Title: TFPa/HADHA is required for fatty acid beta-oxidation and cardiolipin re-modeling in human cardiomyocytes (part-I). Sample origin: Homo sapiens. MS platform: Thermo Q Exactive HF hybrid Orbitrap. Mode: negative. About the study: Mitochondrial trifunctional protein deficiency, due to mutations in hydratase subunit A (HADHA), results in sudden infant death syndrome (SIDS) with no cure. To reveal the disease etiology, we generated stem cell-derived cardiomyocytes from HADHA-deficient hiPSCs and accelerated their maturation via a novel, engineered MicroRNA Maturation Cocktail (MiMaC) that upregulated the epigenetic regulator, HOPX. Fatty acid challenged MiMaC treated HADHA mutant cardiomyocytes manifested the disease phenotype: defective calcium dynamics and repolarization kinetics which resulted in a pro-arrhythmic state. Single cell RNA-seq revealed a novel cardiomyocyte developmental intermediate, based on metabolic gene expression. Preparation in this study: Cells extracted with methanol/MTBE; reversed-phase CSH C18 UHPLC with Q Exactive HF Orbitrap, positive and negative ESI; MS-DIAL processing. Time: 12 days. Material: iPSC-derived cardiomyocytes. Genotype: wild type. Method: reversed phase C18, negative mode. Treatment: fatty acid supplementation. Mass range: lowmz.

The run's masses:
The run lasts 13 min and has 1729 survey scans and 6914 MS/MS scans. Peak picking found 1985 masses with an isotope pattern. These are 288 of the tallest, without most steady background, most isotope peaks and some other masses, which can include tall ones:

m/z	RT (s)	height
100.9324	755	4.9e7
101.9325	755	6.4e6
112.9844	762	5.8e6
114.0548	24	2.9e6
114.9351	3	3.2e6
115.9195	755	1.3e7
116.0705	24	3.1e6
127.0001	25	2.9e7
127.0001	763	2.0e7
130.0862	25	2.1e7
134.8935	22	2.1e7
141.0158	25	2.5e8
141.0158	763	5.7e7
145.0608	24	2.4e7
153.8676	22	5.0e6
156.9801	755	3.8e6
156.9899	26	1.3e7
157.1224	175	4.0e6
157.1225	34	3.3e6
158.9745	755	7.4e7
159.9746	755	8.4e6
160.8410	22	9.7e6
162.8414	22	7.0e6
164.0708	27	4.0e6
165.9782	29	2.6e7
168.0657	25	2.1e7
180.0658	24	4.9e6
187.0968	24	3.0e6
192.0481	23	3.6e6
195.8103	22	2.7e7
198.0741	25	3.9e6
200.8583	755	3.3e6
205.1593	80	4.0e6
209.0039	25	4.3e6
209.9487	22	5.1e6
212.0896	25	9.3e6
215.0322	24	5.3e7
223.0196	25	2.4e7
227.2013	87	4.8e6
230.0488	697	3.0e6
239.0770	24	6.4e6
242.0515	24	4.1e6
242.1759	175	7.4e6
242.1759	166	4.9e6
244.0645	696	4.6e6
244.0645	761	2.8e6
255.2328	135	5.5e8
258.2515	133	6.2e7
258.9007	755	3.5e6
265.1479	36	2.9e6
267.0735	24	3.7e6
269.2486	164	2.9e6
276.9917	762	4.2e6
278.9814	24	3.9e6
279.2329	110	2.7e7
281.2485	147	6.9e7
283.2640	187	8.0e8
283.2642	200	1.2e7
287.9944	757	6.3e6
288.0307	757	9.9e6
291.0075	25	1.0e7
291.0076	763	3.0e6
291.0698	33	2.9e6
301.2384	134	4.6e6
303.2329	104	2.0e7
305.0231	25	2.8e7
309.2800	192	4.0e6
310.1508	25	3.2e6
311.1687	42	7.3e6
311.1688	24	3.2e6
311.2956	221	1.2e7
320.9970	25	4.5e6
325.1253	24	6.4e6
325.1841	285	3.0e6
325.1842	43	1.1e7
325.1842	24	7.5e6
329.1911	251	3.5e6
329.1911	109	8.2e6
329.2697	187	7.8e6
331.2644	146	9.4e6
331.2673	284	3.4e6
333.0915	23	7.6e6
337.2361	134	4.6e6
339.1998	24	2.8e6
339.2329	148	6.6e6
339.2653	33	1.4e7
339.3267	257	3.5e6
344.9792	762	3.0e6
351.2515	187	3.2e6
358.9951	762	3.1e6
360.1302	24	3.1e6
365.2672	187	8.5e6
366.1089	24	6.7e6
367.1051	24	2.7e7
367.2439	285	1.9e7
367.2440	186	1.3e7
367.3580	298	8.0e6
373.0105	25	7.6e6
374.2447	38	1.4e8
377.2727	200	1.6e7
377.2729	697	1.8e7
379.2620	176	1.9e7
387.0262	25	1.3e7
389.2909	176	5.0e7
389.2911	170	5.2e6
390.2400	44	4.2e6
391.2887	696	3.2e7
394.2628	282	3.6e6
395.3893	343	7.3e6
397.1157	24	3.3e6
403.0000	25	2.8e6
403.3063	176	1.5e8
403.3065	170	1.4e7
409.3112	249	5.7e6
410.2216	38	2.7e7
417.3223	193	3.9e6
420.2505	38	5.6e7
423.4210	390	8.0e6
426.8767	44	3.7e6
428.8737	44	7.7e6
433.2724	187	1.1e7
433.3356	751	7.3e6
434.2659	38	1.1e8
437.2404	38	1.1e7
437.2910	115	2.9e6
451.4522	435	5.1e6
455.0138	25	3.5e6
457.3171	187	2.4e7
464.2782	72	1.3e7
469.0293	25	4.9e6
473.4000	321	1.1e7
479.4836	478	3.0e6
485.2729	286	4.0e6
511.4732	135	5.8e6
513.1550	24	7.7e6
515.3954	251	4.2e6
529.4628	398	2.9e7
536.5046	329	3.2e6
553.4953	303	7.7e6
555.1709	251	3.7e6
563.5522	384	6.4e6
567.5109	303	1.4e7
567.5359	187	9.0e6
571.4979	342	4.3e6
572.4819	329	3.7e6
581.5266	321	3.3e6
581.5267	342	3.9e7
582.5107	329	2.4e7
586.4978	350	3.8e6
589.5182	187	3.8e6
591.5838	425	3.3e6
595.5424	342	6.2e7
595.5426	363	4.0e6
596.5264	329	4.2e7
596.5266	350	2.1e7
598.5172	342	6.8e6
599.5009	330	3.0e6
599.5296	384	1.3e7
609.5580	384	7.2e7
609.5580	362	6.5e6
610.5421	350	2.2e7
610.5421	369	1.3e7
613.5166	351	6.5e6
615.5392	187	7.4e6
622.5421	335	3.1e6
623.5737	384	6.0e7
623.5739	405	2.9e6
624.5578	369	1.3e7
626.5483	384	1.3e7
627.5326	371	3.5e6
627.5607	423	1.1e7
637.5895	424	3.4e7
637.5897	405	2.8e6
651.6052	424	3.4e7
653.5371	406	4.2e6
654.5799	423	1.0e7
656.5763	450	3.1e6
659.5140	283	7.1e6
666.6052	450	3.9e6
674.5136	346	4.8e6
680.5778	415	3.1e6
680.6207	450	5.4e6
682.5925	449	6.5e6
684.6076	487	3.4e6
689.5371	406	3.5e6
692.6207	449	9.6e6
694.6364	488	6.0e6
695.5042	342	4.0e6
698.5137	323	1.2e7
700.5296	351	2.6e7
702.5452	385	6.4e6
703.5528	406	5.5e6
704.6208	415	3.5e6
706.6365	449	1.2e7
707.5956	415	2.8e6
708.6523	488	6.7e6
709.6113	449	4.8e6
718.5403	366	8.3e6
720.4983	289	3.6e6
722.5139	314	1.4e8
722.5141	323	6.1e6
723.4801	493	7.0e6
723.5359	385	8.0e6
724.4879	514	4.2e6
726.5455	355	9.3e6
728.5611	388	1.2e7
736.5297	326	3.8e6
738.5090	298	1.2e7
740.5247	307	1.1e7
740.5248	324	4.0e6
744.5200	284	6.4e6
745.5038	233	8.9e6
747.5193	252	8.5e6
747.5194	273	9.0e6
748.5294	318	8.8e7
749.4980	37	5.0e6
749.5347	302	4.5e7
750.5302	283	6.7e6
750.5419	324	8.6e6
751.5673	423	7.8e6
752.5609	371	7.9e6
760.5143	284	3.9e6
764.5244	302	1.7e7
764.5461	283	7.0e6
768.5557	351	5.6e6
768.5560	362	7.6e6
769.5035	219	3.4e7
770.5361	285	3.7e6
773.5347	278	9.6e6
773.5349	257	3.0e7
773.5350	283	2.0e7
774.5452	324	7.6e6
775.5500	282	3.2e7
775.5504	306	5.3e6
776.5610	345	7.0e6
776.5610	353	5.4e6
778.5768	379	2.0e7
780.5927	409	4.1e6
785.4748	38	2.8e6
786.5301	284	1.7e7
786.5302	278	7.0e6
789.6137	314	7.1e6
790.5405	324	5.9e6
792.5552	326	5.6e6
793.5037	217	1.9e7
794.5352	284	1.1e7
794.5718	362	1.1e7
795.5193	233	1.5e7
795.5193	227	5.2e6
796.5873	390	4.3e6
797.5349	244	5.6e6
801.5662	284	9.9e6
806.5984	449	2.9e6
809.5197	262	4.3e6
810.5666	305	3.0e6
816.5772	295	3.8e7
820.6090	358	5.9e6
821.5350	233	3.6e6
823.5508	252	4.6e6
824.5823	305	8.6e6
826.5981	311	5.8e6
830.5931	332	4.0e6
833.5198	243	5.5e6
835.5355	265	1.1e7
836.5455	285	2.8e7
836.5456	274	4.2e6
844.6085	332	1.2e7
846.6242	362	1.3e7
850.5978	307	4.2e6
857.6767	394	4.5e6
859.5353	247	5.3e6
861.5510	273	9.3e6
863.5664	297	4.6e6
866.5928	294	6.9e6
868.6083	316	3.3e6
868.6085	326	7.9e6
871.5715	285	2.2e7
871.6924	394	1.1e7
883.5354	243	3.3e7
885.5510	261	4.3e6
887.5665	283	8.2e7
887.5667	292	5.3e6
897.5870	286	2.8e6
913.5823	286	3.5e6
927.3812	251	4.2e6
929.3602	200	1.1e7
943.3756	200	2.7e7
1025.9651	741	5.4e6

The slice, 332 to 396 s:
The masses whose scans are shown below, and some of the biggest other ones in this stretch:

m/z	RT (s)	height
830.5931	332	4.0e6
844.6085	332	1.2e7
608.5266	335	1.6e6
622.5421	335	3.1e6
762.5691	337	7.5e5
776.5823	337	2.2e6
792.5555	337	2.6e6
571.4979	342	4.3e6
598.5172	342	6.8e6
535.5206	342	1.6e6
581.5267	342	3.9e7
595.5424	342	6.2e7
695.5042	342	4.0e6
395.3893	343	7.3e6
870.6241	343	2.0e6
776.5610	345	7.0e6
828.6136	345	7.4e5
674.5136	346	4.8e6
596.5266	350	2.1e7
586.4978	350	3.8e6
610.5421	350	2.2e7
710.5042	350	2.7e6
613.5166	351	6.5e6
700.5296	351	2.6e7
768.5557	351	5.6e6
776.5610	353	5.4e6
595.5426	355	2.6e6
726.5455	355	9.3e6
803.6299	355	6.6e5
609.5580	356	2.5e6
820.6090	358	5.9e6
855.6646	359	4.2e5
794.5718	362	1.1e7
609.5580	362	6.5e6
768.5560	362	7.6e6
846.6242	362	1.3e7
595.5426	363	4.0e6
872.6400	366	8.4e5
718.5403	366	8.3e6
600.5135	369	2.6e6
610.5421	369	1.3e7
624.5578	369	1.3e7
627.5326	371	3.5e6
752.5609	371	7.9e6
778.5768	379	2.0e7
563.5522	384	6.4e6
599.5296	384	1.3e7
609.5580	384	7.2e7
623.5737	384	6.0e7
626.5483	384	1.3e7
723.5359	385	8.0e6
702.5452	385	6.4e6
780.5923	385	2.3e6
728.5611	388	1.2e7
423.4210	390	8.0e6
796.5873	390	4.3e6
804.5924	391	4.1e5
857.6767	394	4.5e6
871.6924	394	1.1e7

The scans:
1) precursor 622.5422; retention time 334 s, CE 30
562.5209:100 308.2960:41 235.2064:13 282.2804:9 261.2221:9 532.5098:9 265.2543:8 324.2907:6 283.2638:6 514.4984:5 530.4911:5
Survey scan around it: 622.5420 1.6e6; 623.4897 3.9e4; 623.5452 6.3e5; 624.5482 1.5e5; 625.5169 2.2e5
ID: Neutral losses: C2H4O2 to 562.5209. Assigned ions: 562.5209 C36H68NO3-, 532.5098 C35H66NO2-, 308.2960 C20H38NO-, 282.2804 C18H36NO-, 261.2221 C18H29O-, 235.2064 C16H27O-. Tentatively the lipid Cer 36:2;O2 (C36H69NO3, [M+CH3COO]-).

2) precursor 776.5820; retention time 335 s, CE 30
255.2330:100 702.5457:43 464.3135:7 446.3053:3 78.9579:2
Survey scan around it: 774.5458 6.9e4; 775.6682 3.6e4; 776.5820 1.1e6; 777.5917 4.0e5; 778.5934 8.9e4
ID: Neutral losses: C3H6O2 (methyl acetate or propionic acid) to 702.5457. Diagnostic: 255.2330 fatty acyl carboxylate 16:0. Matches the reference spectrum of PC O-32:1: C40H80NO7P, ion [M+CH3COO]-.

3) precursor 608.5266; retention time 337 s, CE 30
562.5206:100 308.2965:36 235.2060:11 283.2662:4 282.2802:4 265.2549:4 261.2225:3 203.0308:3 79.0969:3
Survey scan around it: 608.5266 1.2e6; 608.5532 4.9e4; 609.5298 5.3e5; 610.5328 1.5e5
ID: Comes out with scan 1, and the two masses fit one molecule, C36H69NO3, as [M+CH3COO]- there and [M+HCOO]- here. The ion is then C37H70NO5-.

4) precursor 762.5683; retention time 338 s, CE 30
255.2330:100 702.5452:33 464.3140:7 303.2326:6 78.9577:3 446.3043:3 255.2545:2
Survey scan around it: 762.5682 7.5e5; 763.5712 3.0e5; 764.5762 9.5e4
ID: Elutes with scan 2, and together they fit one molecule, C40H80NO7P, as [M+CH3COO]- there and [M+HCOO]- here. That would make the ion C41H81NO9P-.

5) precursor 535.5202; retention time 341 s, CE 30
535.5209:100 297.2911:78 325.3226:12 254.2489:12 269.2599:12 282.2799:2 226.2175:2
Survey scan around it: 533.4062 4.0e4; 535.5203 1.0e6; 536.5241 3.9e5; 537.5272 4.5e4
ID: Peaks explained: 325.3226 C20H41N2O-, 297.2911 C18H37N2O-, 269.2599 C16H33N2O-, 254.2489 C16H32NO-. Ion C34H67N2O2-, likely [M-H]- of C34H68N2O2; structure open.
Structure candidates for C34H68N2O2 [M-H]-, most likely first: N-[2-(hexadecanoylamino)ethyl]hexadecanamide, CCCCCCCCCCCCCCCC(=O)NCCNC(=O)CCCCCCCCCCCCCCC (0.12); CCCCCCCCCCCCCCCCCC(=O)NCCNC(=O)CCCCCCCCCCCCC (in silico) (0.10); not listed (0.78)

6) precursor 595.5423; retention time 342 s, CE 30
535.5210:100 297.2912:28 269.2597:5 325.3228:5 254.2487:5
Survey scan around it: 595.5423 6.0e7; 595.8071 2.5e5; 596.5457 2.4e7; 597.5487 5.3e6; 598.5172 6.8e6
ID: Comes out with scan 5, and the two masses fit one molecule, C34H68N2O2, as [M-H]- there and [M+CH3COO]- here. That would make the ion C36H71N2O4-.

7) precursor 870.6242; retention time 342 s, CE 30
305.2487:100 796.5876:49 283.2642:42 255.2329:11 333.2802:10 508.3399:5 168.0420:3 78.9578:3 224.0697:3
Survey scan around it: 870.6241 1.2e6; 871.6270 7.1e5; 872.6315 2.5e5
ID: Assigned ions: 796.5876 C45H83NO8P-, 305.2487 C20H33O2-. phosphatidylcholine; PC 18:0_20:3; C46H86NO8P; [M+CH3COO]-. Chain lengths come from the fragments; sn-positions and double-bond positions are open.

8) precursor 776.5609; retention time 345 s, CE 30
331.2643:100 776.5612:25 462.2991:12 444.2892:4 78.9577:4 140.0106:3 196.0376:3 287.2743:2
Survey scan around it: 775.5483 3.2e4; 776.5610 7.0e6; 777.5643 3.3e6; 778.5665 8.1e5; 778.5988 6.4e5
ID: Fragment formulas: 462.2991 C23H45NO6P-, 331.2643 C22H35O2-. Ion C45H79NO7P-, likely [M-H]- of C45H80NO7P; structure open.

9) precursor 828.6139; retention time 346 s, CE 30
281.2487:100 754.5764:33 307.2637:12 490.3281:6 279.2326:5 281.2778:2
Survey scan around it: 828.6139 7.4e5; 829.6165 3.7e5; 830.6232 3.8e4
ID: Assigned ions: 754.5764 C43H81NO7P-, 281.2487 C18H33O2-. Ion C46H87NO9P-, likely [M+CH3COO]- of C44H84NO7P; structure open.

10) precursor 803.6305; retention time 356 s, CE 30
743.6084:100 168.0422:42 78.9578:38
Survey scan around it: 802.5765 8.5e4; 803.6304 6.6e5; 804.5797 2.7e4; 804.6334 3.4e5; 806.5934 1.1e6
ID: Assigned ions: 743.6084 C42H84N2O6P-, 168.0422 C4H11NO4P-. [M+HCOO]- of SM 38:1;O2, C43H87N2O6P.

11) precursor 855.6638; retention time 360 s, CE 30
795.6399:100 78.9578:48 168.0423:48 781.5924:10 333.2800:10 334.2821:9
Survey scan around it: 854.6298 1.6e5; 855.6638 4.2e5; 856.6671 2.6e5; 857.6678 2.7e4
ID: sphingomyelin; SM 42:3;O2; C47H91N2O6P; [M+HCOO]-.

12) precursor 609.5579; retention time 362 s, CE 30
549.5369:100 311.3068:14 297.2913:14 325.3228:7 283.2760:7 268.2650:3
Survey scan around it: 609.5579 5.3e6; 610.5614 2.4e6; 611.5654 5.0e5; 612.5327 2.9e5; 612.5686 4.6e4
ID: Assigned ions: 549.5369 C35H69N2O2-, 311.3068 C19H39N2O-. Composition C37H73N2O4-; not identified further.

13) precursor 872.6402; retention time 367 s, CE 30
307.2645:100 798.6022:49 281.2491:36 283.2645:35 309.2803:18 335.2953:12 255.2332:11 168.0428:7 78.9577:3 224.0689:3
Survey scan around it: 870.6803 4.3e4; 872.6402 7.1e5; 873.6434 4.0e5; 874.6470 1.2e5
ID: Fragment formulas: 798.6022 C45H85NO8P-, 307.2645 C20H35O2-. PC 38:2, C46H88NO8P, [M+CH3COO]-; phosphatidylcholine by its class-specific fragments.

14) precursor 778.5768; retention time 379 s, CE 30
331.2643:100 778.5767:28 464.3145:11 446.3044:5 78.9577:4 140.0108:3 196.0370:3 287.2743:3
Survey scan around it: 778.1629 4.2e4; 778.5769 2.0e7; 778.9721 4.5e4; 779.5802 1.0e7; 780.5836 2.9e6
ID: Peaks explained: 464.3145 C23H47NO6P-, 446.3044 C23H45NO5P-, 331.2643 C22H35O2-. Composition C45H81NO7P-; not identified further.

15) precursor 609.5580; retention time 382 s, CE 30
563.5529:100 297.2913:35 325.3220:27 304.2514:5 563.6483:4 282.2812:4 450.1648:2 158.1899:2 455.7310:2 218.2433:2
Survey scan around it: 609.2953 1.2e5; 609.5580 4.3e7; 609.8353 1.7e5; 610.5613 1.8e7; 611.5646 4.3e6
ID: Assigned product ions: 563.5529 C36H71N2O2-, 325.3220 C20H41N2O-, 297.2913 C18H37N2O-. Composition C37H73N2O4-; not identified further. Class: Fatty Acyls.

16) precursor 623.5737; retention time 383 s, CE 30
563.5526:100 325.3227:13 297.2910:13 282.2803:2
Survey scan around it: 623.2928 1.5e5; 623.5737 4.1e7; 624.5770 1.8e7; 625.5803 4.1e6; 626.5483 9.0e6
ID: Elutes with scan 15, and together they fit one molecule, C36H72N2O2, as [M+HCOO]- there and [M+CH3COO]- here. The ion is then C38H75N2O4-.

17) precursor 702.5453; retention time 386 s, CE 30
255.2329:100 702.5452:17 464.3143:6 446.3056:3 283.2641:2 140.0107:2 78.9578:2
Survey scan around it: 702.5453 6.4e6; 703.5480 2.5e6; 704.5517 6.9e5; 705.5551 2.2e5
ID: Fragments: 464.3143 C23H47NO6P-, 255.2329 C16H31O2-. Ion C39H77NO7P-, likely [M-H]- of C39H78NO7P; structure open.

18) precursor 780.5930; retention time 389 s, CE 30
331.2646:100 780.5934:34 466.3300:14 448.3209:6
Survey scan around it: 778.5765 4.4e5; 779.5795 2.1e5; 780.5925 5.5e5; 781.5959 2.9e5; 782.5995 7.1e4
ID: Peaks explained: 466.3300 C23H49NO6P-, 331.2646 C22H35O2-. Likely the lipid PE O-40:4 (C45H84NO7P, [M-H]-).

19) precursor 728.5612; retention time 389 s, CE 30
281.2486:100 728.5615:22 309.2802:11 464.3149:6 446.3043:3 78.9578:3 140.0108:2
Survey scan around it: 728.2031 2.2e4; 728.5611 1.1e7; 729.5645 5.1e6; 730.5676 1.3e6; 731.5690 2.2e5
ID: Peaks explained: 464.3149 C23H47NO6P-, 309.2802 C20H37O2-, 281.2486 C18H33O2-. Composition C41H79NO7P-; not identified further. Class: Glycerophospholipids.

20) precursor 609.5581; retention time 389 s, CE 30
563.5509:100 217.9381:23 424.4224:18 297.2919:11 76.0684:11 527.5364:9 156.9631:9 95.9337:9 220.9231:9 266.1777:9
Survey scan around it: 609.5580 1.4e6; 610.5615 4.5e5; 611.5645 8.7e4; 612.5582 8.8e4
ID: Neutral losses: CH2O2 to 563.5509. Assigned product ions: 563.5509 C36H71N2O2-, 297.2919 C18H37N2O-. Tentative composition C37H73N2O4-.

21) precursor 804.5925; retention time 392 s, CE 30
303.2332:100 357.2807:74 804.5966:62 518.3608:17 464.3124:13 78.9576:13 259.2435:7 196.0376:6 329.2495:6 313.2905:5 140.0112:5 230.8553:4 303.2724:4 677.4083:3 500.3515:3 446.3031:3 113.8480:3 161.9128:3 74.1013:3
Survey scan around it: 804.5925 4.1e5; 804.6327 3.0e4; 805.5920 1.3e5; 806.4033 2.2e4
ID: No formula scored well. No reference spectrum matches. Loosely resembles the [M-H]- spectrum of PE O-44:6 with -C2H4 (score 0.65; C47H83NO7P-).

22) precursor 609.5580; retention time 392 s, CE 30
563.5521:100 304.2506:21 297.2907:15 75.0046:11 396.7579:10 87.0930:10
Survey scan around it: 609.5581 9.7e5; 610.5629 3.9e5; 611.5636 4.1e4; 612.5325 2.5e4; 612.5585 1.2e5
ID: Neutral losses: CH2O2 to 563.5521. Tentative composition C37H73N2O4-. Class: Fatty Acyls.

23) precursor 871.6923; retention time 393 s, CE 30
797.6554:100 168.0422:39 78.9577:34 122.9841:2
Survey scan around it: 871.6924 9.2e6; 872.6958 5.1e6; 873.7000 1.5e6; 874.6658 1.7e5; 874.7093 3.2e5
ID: Assigned product ions: 797.6554 C46H90N2O6P-, 168.0422 C4H11NO4P-. Ion C49H96N2O8P-, likely [M+CH3COO]- of C47H93N2O6P; structure open. Class: Sphingolipids.

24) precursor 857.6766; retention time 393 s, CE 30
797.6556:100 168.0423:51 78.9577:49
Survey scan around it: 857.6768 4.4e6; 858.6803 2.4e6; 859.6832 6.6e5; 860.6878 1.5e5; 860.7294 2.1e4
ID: Comes out with scan 23, and together they fit one molecule, C47H93N2O6P, as [M+CH3COO]- there and [M+HCOO]- here. Fragment formulas: 797.6556 C46H90N2O6P-, 168.0423 C4H11NO4P-. [M+HCOO]- of SM 42:2;O2, C47H93N2O6P.

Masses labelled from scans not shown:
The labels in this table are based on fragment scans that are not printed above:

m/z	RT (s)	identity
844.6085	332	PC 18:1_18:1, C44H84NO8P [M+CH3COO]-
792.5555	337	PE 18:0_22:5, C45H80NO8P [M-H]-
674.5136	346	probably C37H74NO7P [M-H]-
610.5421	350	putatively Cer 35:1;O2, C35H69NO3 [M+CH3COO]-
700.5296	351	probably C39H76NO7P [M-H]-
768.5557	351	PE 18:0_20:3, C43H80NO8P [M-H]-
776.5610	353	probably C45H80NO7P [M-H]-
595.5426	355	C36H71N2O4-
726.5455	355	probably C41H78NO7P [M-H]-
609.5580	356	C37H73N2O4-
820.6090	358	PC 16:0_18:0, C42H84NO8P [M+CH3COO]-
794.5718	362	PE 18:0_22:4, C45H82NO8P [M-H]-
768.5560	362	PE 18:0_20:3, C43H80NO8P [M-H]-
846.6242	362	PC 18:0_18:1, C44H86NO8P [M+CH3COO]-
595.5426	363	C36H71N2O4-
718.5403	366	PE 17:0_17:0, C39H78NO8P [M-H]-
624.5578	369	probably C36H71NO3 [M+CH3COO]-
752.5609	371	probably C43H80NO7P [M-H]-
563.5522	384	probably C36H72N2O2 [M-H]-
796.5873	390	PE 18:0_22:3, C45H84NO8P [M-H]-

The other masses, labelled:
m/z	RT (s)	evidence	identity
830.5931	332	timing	probably [M+HCOO]- of the molecule that gives 844.6085 (PC 18:1_18:1)
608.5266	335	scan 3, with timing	probably [M+HCOO]- of the molecule that gives 622.5421 (tentatively Cer 36:2;O2)
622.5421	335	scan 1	tentatively Cer 36:2;O2, C36H69NO3 [M+CH3COO]-
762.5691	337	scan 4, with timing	probably [M+HCOO]- of the molecule that gives 776.5823 (putatively PC O-32:1)
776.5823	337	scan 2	putatively PC O-32:1, C40H80NO7P [M+CH3COO]-
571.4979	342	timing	probably [M+Cl]- of the molecule that gives 535.5206 (C34H68N2O2)
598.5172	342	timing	probably [M+NO3]- of the molecule that gives 535.5206 (C34H68N2O2)
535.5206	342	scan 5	probably C34H68N2O2 [M-H]-
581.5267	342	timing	probably [M+HCOO]- of the molecule that gives 535.5206 (C34H68N2O2)
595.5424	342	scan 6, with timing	probably [M+CH3COO]- of the molecule that gives 535.5206 (C34H68N2O2)
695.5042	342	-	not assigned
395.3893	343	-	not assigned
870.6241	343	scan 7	PC 18:0_20:3, C46H86NO8P [M+CH3COO]-
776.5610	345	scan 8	probably C45H80NO7P [M-H]-
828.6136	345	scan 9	probably C44H84NO7P [M+CH3COO]-
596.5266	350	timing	probably [M+HCOO]- of the molecule that gives 610.5421 (putatively Cer 35:1;O2)
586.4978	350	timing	probably [M+Cl]- of the molecule that gives 610.5421 (putatively Cer 35:1;O2)
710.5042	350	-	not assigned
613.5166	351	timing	probably [M+NO3]- of the molecule that gives 610.5421 (putatively Cer 35:1;O2)
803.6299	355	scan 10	SM 38:1;O2, C43H87N2O6P [M+HCOO]-
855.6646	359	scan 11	SM 42:3;O2, C47H91N2O6P [M+HCOO]-
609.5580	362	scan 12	C37H73N2O4-
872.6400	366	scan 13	PC 38:2, C46H88NO8P [M+CH3COO]-
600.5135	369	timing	probably [M+Cl]- of the molecule that gives 624.5578 (C36H71NO3)
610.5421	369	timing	probably [M+HCOO]- of the molecule that gives 624.5578 (C36H71NO3)
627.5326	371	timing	probably [M+NO3]- of the molecule that gives 624.5578 (C36H71NO3)
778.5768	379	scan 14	C45H81NO7P-
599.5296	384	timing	probably [M+Cl]- of the molecule that gives 563.5522 (C36H72N2O2)
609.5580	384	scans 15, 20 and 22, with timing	probably [M+HCOO]- of the molecule that gives 563.5522 (C36H72N2O2)
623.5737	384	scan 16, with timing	probably [M+CH3COO]- of the molecule that gives 563.5522 (C36H72N2O2)
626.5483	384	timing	probably [M+NO3]- of the molecule that gives 563.5522 (C36H72N2O2)
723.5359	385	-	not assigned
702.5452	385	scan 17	probably C39H78NO7P [M-H]-
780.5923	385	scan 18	likely PE O-40:4, C45H84NO7P [M-H]-
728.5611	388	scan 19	C41H79NO7P-
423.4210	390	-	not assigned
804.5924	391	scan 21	not assigned
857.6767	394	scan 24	SM 42:2;O2, C47H93N2O6P [M+HCOO]-
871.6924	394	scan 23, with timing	probably [M+CH3COO]- of the molecule that gives 857.6767 (SM 42:2;O2)

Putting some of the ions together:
- At 332 s, 2 masses probably come from one molecule, PC 18:1_18:1 (C44H84NO8P): 844.6085 [M+CH3COO]- and 830.5931 [M+HCOO]-.
- At 335 s, 2 masses probably come from one molecule, tentatively Cer 36:2;O2 (C36H69NO3): 622.5421 [M+CH3COO]- and 608.5266 [M+HCOO]-.
- At 337 s, 2 masses probably come from one molecule, putatively PC O-32:1 (C40H80NO7P): 776.5823 [M+CH3COO]- and 762.5691 [M+HCOO]-.
- At 342 s, 5 masses probably come from one molecule, C34H68N2O2: 535.5206 [M-H]-, 581.5267 [M+HCOO]-, 595.5424 [M+CH3COO]-, 571.4979 [M+Cl]- and 598.5172 [M+NO3]-.
- At 350 s, 4 masses probably come from one molecule, putatively Cer 35:1;O2 (C35H69NO3): 610.5421 [M+CH3COO]-, 596.5266 [M+HCOO]-, 586.4978 [M+Cl]- and 613.5166 [M+NO3]-.
- At 369 s, 4 masses probably come from one molecule, C36H71NO3: 624.5578 [M+CH3COO]-, 610.5421 [M+HCOO]-, 600.5135 [M+Cl]- and 627.5326 [M+NO3]-.
- At 384 s, 5 masses probably come from one molecule, C36H72N2O2: 563.5522 [M-H]-, 609.5580 [M+HCOO]-, 623.5737 [M+CH3COO]-, 599.5296 [M+Cl]- and 626.5483 [M+NO3]-.
- At 394 s, 2 masses probably come from one molecule, SM 42:2;O2 (C47H93N2O6P): 857.6767 [M+HCOO]- and 871.6924 [M+CH3COO]-.